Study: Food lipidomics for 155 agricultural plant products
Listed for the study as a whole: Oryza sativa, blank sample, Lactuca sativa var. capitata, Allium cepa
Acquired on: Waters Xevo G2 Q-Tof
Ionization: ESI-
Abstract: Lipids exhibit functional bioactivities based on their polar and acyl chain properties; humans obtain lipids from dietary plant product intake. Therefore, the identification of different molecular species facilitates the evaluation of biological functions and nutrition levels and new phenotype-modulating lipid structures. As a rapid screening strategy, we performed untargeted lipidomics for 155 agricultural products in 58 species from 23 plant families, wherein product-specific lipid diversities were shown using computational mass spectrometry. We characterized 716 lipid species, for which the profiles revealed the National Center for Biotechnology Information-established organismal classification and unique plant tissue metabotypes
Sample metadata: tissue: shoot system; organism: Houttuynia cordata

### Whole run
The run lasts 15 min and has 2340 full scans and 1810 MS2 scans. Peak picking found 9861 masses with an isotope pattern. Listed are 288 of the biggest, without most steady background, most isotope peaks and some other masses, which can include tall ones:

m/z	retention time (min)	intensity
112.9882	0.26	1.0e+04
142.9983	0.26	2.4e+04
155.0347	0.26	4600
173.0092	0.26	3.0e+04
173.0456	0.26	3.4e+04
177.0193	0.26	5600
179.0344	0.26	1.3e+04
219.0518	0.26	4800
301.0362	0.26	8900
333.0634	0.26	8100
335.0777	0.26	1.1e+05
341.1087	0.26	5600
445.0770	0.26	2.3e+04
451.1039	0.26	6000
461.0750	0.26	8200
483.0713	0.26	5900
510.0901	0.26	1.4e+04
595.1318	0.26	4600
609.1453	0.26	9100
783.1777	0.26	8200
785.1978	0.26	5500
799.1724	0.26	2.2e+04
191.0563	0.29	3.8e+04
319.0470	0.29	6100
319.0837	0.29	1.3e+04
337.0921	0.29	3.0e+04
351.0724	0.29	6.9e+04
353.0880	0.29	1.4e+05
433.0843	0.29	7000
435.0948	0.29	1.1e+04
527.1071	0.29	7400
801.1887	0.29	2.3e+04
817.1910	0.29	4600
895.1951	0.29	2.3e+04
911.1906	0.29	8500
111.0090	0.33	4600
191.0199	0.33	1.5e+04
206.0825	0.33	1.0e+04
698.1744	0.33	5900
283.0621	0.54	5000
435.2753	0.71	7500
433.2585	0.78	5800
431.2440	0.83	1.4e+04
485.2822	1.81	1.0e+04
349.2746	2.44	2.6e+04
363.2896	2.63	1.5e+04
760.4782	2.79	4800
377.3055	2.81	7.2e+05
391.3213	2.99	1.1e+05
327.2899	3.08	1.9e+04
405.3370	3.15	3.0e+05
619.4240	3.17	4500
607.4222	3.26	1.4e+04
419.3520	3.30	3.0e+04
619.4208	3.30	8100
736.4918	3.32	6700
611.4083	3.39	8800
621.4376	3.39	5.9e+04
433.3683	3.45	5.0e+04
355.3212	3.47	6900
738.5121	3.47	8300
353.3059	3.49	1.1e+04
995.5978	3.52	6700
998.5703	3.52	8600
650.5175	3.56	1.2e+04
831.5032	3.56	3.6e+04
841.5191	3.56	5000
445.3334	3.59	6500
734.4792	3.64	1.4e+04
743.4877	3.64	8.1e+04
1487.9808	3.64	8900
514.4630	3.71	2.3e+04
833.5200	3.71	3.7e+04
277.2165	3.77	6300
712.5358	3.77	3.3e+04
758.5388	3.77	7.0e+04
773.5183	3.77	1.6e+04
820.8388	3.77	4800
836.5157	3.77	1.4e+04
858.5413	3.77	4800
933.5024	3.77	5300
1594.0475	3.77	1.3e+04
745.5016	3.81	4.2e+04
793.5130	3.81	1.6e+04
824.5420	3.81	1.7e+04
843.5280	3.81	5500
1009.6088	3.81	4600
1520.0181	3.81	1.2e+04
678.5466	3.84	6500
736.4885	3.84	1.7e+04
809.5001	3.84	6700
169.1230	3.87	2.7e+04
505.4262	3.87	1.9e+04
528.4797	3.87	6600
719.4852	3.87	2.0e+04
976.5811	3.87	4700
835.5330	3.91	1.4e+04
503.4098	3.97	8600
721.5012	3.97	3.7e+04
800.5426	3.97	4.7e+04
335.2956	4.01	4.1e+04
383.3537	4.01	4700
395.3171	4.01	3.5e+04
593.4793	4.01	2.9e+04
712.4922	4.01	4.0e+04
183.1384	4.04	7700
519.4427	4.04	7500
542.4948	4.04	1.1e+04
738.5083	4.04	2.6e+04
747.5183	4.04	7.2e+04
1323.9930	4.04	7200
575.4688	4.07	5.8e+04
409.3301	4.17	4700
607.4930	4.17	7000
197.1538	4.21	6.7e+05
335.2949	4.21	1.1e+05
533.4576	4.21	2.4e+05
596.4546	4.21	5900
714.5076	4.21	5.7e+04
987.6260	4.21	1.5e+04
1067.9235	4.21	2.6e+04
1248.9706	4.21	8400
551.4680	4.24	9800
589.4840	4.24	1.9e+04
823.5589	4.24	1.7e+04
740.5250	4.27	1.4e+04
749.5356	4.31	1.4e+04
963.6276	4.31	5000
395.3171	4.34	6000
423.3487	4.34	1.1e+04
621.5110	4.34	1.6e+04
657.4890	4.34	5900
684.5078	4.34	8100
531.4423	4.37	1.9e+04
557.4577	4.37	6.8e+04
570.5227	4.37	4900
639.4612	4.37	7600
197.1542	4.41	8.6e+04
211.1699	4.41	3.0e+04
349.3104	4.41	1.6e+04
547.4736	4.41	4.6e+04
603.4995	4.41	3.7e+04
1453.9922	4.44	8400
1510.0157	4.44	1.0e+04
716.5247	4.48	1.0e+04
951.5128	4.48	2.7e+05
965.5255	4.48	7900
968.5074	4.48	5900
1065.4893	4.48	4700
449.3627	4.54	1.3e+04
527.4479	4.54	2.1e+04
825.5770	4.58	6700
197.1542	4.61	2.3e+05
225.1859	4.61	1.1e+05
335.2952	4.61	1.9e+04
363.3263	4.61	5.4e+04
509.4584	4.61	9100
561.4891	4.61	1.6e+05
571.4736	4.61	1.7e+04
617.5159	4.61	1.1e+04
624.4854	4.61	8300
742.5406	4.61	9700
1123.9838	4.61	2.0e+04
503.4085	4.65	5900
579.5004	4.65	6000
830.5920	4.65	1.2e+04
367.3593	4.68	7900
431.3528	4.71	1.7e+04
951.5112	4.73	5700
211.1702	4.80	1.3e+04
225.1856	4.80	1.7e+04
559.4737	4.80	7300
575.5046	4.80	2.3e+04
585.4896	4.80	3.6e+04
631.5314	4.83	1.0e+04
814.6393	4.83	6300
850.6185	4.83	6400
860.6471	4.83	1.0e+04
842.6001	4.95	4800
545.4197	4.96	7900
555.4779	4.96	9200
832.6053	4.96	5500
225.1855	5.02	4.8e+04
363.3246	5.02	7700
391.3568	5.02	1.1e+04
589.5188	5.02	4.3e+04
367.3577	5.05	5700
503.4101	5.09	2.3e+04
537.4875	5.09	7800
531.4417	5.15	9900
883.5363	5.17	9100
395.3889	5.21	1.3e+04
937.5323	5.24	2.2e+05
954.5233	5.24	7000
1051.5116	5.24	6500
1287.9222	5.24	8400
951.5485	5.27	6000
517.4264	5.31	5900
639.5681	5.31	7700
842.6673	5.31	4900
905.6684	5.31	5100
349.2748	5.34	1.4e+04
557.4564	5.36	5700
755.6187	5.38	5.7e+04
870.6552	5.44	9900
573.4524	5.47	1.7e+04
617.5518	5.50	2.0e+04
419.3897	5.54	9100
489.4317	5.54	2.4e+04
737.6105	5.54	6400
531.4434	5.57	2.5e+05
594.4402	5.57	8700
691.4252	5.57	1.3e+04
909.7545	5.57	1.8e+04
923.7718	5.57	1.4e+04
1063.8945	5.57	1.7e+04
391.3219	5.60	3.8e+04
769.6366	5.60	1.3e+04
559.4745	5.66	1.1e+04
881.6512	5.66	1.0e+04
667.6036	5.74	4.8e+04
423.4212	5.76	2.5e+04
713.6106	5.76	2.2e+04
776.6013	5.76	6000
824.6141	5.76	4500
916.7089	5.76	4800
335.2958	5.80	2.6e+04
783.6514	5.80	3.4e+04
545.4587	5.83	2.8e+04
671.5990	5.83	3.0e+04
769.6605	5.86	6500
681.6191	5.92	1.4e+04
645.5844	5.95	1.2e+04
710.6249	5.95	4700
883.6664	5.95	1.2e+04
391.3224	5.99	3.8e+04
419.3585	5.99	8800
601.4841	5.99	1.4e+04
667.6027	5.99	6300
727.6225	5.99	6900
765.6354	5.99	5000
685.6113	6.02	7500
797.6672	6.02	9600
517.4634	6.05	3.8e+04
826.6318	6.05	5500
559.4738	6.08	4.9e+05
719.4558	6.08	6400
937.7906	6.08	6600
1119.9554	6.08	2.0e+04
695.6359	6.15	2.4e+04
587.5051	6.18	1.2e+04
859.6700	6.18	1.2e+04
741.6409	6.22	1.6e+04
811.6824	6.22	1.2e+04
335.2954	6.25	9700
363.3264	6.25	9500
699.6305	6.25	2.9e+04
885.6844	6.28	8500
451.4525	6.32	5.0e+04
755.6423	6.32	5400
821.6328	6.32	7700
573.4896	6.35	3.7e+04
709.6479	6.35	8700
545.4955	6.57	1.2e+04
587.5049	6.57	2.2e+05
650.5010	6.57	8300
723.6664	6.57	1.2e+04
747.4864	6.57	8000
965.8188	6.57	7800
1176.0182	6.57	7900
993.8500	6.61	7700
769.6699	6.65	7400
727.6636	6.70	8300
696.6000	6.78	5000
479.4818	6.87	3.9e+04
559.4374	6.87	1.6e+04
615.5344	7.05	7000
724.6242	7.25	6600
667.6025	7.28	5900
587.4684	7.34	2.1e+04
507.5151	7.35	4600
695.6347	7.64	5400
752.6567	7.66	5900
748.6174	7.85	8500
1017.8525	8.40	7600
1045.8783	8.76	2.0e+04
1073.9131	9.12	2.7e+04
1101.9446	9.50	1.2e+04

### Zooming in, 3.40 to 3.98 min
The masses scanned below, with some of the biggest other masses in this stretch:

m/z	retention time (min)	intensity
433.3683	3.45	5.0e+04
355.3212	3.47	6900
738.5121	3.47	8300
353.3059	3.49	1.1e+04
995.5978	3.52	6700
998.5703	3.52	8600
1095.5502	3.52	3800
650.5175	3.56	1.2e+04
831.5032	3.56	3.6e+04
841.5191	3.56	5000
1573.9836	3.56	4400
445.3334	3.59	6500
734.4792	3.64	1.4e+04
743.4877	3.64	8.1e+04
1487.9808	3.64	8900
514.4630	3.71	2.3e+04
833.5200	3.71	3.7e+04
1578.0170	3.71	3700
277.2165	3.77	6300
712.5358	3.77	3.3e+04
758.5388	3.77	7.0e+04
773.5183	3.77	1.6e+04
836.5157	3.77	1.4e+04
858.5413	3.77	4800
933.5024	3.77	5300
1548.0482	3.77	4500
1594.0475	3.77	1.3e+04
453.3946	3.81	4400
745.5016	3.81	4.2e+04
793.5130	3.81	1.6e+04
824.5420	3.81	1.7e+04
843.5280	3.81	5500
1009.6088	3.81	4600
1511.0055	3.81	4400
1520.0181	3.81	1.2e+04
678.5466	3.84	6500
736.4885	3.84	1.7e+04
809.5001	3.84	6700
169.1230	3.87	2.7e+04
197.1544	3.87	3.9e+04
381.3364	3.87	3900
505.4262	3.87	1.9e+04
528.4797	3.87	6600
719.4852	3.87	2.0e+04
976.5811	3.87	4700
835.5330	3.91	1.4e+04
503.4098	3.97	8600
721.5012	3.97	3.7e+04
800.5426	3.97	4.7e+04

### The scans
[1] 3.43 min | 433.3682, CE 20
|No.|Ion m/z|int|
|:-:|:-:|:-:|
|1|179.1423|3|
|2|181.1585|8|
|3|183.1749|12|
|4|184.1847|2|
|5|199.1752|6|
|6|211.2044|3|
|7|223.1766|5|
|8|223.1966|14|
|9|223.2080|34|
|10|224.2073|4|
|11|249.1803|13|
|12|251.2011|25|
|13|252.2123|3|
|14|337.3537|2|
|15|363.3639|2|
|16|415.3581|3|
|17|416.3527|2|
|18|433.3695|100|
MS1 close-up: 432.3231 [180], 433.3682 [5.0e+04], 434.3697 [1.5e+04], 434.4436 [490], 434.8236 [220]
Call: Best ion formula, uncertain: C28H49O3-. A better scan would help confirm this.

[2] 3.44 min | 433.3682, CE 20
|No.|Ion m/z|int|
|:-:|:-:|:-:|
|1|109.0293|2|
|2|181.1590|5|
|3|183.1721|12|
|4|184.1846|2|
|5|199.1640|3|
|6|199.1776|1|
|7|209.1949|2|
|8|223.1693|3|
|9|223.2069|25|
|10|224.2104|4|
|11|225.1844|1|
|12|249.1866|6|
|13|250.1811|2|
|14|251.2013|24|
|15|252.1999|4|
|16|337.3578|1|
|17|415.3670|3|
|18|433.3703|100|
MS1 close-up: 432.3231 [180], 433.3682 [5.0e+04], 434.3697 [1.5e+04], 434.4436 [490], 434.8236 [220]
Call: Best ion formula, uncertain: C28H49O3-. Confidence 0.58.
Annotated peaks:
m/z 433.3703 C28H49O3- (precursor)
m/z 251.2013 C16H27O2-
m/z 249.1866 C16H25O2-
m/z 225.1844 C14H25O2-
m/z 223.2069 C15H27O-
m/z 223.1693 C14H23O2-
m/z 181.1590 C12H21O-
m/z 109.0293 C6H5O2-

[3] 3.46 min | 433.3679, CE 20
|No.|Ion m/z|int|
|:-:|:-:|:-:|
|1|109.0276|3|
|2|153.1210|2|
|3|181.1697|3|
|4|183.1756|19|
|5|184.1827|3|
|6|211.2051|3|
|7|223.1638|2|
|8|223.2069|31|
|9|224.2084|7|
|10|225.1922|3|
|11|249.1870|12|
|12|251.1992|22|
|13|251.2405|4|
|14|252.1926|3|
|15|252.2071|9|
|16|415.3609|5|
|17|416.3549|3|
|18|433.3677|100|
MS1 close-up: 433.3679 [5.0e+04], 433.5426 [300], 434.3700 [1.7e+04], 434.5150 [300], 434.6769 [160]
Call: Best ion formula, uncertain: C28H49O3-. Confidence 0.73.
Annotated peaks:
m/z 433.3677 C28H49O3- (precursor)
m/z 249.1870 C16H25O2-
m/z 223.2069 C15H27O-
m/z 211.2051 C14H27O-
m/z 183.1756 C12H23O-

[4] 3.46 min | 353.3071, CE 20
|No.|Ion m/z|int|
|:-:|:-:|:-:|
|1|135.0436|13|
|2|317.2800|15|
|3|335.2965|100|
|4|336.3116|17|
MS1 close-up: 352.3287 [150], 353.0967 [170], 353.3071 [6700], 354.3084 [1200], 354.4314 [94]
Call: Best ion formula, uncertain: C22H41O3-. A better scan would help confirm this. Confidence 0.82.
Annotated peaks:
m/z 335.2965 C22H39O2-
Structure candidates for C22H42O3 [M-H]-, most likely first:
0.14 22-oxo-docosanoate, O=CCCCCCCCCCCCCCCCCCCCCC(=O)O
0.05 3-hexyl-4-[(2R)-2-hydroxytridecyl]oxetan-2-one, CCCCCCCCCCCC(O)CC1OC(=O)C1CCCCCC
0.03 13-oxodocosanoic acid, CCCCCCCCCC(=O)CCCCCCCCCCCC(=O)O
0.78 not listed

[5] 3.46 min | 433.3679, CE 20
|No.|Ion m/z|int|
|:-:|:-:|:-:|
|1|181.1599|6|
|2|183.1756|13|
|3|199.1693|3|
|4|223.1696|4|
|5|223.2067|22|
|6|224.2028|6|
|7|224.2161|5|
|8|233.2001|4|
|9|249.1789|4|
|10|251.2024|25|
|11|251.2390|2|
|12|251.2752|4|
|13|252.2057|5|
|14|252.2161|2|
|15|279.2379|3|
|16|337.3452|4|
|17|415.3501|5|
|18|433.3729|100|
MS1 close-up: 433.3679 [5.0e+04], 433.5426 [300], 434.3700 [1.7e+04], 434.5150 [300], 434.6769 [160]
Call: Ranked ion formulas (unconfirmed): C28H49O3- 0.70. Assuming C28H49O3-: fragment formulas: 337.3452 C23H45O-, 251.2752 C18H35-, 251.2390 C17H31O-, 251.2024 C16H27O2-, 223.2067 C15H27O-, 223.1696 C14H23O2-, 199.1693 C12H23O2-, 183.1756 C12H23O-, 181.1599 C12H21O-.

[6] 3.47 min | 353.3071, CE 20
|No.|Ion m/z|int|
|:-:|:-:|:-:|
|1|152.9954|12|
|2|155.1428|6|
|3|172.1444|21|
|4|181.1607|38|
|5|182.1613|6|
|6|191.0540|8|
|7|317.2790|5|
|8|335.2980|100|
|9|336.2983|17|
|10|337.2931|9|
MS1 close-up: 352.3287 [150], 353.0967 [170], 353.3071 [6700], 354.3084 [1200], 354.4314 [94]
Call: Best ion formula, uncertain: C22H41O3-.

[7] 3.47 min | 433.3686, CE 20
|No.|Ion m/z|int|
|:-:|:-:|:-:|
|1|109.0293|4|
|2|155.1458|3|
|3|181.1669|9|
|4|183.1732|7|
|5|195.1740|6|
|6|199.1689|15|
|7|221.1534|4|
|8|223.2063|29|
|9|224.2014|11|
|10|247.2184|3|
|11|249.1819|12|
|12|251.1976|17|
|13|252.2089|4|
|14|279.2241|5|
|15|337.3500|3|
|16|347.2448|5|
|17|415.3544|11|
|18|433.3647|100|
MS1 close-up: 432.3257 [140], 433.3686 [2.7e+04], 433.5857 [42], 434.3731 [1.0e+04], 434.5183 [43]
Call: Best ion formula, uncertain: C28H49O3-.

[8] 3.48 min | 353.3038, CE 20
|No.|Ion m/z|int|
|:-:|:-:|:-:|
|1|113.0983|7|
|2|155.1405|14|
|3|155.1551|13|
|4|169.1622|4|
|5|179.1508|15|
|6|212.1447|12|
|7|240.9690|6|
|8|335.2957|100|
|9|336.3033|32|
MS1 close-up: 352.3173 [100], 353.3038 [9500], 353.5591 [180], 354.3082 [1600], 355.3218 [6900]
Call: Best ion formula, uncertain: C22H41O3-. A better scan would help confirm this. Confidence 0.82.
Annotated peaks:
m/z 335.2957 C22H39O2-

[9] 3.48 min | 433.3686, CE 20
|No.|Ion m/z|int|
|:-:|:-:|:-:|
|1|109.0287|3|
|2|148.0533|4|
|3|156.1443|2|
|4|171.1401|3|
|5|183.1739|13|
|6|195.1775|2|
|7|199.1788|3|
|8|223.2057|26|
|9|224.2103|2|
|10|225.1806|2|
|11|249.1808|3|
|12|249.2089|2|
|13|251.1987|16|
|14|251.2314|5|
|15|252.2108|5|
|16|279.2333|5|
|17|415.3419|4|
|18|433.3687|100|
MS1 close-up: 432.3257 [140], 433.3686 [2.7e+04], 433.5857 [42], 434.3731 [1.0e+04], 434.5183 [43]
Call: Best ion formula, uncertain: C28H49O3-. Confidence 0.58.
Annotated peaks:
m/z 433.3687 C28H49O3- (precursor)
m/z 279.2333 C18H31O2-
m/z 223.2057 C15H27O-
m/z 183.1739 C12H23O-
m/z 148.0533 C9H8O2-•
m/z 109.0287 C6H5O2-

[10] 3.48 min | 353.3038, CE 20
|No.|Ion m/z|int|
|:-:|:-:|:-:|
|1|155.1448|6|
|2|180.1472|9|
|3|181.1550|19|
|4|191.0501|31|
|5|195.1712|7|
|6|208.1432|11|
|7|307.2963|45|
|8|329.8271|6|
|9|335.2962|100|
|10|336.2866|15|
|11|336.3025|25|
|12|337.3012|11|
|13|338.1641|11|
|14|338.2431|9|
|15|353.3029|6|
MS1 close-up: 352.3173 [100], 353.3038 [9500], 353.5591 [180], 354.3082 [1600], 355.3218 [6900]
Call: Best ion formula, uncertain: C22H41O3-. A better scan would help confirm this.

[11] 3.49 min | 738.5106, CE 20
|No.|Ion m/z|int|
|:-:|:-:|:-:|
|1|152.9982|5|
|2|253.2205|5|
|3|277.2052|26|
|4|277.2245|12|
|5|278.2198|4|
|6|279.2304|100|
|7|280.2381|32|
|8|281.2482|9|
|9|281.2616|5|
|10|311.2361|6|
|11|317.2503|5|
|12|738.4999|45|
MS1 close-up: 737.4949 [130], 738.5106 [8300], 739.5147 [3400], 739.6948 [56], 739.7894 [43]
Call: Composition C41H73NO8P-; not identified further.

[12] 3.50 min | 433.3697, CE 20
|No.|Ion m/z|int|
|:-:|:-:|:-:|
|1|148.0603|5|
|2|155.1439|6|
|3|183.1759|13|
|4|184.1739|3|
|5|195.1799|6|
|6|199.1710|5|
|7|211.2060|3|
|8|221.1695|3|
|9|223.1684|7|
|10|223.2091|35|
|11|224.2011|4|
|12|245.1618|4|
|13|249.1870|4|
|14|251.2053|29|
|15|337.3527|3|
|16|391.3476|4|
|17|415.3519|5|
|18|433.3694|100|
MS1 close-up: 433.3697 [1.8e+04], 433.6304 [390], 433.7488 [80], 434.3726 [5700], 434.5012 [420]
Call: Best ion formula, uncertain: C28H49O3-. A better scan would help confirm this.

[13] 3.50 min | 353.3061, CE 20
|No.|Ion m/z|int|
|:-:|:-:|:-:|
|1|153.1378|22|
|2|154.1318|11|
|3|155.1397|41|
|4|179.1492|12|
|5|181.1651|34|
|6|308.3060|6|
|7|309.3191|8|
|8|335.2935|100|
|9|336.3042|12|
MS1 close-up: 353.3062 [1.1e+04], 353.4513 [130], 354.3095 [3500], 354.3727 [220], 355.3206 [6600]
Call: Best ion formula, uncertain: C22H41O3-. Much of the strong signal is not assigned to this ion.

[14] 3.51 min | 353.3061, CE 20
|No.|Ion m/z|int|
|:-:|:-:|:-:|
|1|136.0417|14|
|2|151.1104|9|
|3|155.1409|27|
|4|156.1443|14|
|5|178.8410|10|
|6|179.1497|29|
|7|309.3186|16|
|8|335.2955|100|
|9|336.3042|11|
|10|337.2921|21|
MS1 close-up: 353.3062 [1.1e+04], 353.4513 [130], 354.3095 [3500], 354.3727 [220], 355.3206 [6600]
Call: Best ion formula, uncertain: C22H41O3-.

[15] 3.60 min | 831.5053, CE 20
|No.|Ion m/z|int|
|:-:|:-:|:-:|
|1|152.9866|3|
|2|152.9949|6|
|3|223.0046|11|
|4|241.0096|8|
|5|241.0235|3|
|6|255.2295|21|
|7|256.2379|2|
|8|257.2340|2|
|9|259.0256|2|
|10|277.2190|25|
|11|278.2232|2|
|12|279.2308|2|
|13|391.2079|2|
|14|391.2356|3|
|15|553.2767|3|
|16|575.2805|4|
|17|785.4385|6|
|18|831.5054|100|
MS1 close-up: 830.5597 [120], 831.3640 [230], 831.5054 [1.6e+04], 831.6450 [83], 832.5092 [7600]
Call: Composition C43H76O13P-; not identified further. A better scan would help confirm this.

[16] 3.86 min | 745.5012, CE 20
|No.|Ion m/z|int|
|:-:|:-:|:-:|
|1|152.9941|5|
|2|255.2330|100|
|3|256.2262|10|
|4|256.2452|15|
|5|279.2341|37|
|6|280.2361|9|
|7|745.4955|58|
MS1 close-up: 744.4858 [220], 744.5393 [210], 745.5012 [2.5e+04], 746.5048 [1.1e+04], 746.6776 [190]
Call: PG 16:0_18:2, C40H75O10P, [M-H]-; phosphatidylglycerol (or its isomer BMP) by its class-specific fragments.
Annotated peaks:
m/z 745.4955 C40H74O10P- (precursor)
m/z 279.2341 C18H31O2-
m/z 255.2330 C16H31O2-

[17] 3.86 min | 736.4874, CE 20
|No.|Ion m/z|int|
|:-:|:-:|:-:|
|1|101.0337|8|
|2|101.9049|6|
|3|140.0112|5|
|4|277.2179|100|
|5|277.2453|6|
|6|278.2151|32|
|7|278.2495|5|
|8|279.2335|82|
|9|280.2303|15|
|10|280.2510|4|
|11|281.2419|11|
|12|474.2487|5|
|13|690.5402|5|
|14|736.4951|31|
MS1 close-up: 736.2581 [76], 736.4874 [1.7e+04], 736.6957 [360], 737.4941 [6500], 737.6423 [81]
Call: [M-H]- of PE 36:5, C41H72NO8P. Confidence 0.97.
Annotated peaks:
m/z 736.4951 C41H71NO8P- (precursor)
m/z 279.2335 C18H31O2-
m/z 278.2495 C18H32NO-
m/z 277.2179 C18H29O2-
m/z 140.0112 C2H7NO4P-

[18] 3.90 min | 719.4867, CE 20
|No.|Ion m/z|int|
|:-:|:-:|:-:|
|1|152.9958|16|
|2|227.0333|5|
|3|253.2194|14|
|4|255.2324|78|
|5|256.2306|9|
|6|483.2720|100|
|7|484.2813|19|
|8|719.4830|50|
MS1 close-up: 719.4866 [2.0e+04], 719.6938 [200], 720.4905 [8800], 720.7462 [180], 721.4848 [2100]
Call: Likely formula C38H73O10P ([M-H]-, ion C38H72O10P-). Confidence 0.99.
Annotated peaks:
m/z 719.4830 C38H72O10P- (precursor)
m/z 483.2720 C22H44O9P-
m/z 255.2324 C16H31O2-
m/z 152.9958 C3H6O5P-

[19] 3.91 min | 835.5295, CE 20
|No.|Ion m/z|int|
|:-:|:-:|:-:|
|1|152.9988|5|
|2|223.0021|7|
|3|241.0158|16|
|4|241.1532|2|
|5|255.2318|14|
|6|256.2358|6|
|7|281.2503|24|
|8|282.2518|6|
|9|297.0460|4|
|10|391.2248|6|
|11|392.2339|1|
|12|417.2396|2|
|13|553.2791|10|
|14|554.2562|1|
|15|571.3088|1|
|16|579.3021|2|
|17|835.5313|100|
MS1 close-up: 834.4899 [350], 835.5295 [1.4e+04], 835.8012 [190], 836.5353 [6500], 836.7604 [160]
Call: Composition C43H80O13P-; not identified further.

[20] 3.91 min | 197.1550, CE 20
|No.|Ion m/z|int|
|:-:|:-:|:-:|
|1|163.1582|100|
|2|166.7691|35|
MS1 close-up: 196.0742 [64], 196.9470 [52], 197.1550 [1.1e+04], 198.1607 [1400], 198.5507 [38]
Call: Best ion formula, uncertain: C12H21O2-. Possibly formed in the source. Much of the strong signal is not assigned to this ion.

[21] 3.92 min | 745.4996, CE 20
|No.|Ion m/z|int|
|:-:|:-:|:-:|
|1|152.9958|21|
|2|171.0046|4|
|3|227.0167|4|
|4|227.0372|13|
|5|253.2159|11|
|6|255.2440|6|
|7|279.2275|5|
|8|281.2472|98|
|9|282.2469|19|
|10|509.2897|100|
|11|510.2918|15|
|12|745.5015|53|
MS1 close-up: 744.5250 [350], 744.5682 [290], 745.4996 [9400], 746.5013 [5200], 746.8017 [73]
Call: Lipid: PG 16:1_18:1 (C40H75O10P, [M-H]-).
Annotated peaks:
m/z 745.5015 C40H74O10P- (precursor)
m/z 509.2897 C24H46O9P-
m/z 281.2472 C18H33O2-
m/z 253.2159 C16H29O2-
m/z 152.9958 C3H6O5P-

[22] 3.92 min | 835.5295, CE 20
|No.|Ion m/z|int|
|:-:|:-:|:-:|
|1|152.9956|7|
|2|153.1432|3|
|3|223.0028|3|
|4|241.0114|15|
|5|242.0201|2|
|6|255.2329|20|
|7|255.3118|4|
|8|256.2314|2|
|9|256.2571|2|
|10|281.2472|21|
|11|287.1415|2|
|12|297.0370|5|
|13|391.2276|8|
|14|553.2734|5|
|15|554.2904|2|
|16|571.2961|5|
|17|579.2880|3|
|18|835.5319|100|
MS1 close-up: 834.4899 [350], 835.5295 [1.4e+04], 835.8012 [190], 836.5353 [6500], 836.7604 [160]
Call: PI 16:0_18:1, C43H81O13P, [M-H]-; phosphatidylinositol by its class-specific fragments.
Annotated peaks:
m/z 835.5319 C43H80O13P- (precursor)
m/z 391.2276 C26H31O3-
m/z 297.0370 C9H14O9P-
m/z 287.1415 C14H24O4P-
m/z 281.2472 C18H33O2-
m/z 255.2329 C16H31O2-
m/z 241.0114 C6H10O8P-
m/z 152.9956 C3H6O5P-

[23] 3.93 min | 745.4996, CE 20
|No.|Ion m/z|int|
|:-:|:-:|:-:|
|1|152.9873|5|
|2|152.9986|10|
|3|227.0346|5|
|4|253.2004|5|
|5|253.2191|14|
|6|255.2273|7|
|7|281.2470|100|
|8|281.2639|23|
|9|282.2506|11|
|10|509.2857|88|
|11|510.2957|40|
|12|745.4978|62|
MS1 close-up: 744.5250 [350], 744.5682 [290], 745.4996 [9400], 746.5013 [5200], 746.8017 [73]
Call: Best ion formula, uncertain: C40H74O10P-.
Annotated peaks:
m/z 745.4978 C40H74O10P- (precursor)
m/z 509.2857 C24H46O9P-
m/z 281.2470 C18H33O2-
m/z 227.0346 C13H7O4-

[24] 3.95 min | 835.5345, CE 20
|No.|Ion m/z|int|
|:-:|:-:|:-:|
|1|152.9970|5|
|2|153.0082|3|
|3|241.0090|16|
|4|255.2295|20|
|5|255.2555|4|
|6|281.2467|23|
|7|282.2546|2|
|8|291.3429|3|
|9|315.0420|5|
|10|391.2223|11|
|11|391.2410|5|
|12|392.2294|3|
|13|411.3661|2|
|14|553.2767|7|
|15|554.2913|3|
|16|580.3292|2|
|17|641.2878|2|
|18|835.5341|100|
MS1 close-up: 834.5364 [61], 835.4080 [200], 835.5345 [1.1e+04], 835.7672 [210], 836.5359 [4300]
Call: Likely formula C43H81O13P ([M-H]-, ion C43H80O13P-). Confidence 0.95. Class: Glycerophospholipids.
Annotated peaks:
m/z 835.5341 C43H80O13P- (precursor)
m/z 553.2767 C25H46O11P-
m/z 391.2223 C19H36O6P-
m/z 315.0420 C16H12O5P-
m/z 281.2467 C18H33O2-

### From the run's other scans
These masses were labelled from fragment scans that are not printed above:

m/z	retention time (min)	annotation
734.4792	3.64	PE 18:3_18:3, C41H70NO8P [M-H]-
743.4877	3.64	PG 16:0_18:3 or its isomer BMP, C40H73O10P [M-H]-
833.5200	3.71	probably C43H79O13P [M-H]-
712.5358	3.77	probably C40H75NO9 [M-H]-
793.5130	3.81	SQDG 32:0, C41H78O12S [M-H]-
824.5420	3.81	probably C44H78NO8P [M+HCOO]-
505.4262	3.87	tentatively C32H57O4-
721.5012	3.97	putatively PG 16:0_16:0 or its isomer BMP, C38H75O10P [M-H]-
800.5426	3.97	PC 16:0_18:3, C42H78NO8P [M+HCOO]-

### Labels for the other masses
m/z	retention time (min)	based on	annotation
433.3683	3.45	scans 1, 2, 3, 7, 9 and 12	tentatively C28H49O3-
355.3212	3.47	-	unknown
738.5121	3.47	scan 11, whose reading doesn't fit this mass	unknown
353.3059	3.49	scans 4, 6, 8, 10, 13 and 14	tentatively C22H41O3-
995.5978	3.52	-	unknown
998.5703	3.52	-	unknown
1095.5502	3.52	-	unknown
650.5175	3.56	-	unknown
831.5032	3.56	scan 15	probably C43H76O13P-
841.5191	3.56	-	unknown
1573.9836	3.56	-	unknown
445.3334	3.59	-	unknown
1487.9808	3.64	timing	probably [2M-H]- of the molecule that gives 743.4877 (PG 16:0_18:3 or its isomer BMP)
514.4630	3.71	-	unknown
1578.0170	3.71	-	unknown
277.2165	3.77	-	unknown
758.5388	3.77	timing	probably [M+HCOO]- of the molecule that gives 712.5358 (C40H75NO9)
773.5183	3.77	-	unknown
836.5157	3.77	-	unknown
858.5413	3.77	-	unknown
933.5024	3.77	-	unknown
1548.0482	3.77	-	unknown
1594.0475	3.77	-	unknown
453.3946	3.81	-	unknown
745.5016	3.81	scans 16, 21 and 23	PG 16:0_18:2 or its isomer BMP, C40H75O10P [M-H]-
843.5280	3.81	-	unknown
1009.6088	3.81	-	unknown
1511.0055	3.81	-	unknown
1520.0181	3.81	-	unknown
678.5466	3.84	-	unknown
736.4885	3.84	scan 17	PE 36:5, C41H72NO8P [M-H]-
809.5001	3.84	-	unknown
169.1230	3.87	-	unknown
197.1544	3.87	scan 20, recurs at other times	tentatively C12H21O2- (the spectrum may be mixed) (perhaps background, or a peak's tail)
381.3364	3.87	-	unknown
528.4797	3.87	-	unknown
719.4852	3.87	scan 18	probably C38H73O10P [M-H]-
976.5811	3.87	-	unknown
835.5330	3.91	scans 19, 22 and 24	PI 16:0_18:1, C43H81O13P [M-H]-
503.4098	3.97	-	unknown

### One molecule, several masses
- At 3.64 min, 2 masses probably come from one molecule, PG 16:0_18:3 or its isomer BMP (C40H73O10P): 743.4877 [M-H]- and 1487.9808 [2M-H]-.
- At 3.77 min, 2 masses probably come from one molecule, C40H75NO9: 712.5358 [M-H]- and 758.5388 [M+HCOO]-.